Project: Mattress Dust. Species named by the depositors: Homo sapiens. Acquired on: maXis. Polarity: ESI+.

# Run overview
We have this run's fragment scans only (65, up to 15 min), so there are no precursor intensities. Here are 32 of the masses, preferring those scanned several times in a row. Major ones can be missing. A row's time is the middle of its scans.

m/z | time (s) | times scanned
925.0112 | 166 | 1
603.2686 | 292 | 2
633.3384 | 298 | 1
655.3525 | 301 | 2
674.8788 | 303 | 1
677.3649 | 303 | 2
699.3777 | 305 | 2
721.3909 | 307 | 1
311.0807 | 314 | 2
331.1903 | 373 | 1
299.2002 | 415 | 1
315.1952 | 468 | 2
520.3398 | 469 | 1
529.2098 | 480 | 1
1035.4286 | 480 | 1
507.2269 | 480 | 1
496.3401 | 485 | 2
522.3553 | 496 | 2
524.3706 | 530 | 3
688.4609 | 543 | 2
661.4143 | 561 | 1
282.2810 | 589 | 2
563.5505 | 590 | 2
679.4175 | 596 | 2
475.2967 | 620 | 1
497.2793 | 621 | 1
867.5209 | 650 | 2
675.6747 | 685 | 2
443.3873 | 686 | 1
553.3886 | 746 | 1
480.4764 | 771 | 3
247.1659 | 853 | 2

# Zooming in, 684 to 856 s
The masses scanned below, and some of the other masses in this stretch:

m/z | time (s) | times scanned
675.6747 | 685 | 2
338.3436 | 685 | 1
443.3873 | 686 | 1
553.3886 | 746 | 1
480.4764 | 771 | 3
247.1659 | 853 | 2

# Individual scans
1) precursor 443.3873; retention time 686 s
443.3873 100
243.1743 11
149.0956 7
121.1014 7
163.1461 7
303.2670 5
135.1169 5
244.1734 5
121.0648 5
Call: Tentative composition C30H51O2+.
Ranked candidates for C30H50O2 [M+H]+:
CC(C)=CCCC1(C)OC1CCC(C)=CCCC=C(C)CCC=C(C)CCC1OC1(C)C (0.16)
Betulin, C=C(C)C1CCC2(CO)CCC3(C)C(CCC4C5(C)CCC(O)C(C)(C)C5CCC43C)C12 (0.07)
diepoxysqualene, CC(=CCCC=C(C)CCC=C(C)CCC1OC1(C)C)CCC=C(C)CCC1OC1(C)C (0.07)
alpha-Onocerin, C=C1CCC2C(C)(C)C(O)CCC2(C)C1CCC1C(=C)CCC2C(C)(C)C(O)CCC12C (0.04)
other (0.66)
Peak formulas, by exact mass:
121.0648 C8H9O+
121.1014 C9H13+
135.1169 C10H15+
149.0956 C10H13O+
163.1461 C12H19+
243.1743 C17H23O+
303.2670 C21H35O+
443.3873 C30H51O2+ precursor

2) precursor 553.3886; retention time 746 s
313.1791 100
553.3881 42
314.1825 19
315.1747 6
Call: C30H58NaO5S+; most likely C30H58O5S as [M+Na]+. No structure assigned.
Ranked candidates for C30H58O5S [M+Na]+:
Didodecyl 3,3'-sulphinylbispropionate, CCCCCCCCCCCCOC(=O)CC[S+]([O-])CCC(=O)OCCCCCCCCCCCC (0.37)
other (0.63)

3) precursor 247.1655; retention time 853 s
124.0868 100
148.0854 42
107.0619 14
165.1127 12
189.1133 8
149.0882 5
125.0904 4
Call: Tentative composition C12H19N6+.
Peak formulas, by exact mass:
107.0619 C6H7N2+
124.0868 C6H10N3+
148.0854 C8H10N3+ (C4H9N3 lost)
165.1127 C8H13N4+ (C4H6N2 lost)
189.1133 C10H13N4+ (C2H6N2 lost)

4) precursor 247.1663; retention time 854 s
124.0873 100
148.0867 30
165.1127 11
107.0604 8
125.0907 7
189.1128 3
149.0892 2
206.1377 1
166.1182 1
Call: Tentative composition C12H19N6+.
Peak formulas, by exact mass:
107.0604 C6H7N2+
124.0873 C6H10N3+
148.0867 C8H10N3+ (C4H9N3 lost)
165.1127 C8H13N4+ (C4H6N2 lost)

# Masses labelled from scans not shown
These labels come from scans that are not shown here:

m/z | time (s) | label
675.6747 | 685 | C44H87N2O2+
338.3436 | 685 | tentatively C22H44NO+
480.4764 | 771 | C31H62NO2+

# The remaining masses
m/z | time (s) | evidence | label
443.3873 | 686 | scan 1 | tentatively C30H51O2+
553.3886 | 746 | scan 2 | probably C30H58O5S [M+Na]+
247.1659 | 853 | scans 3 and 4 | tentatively C12H19N6+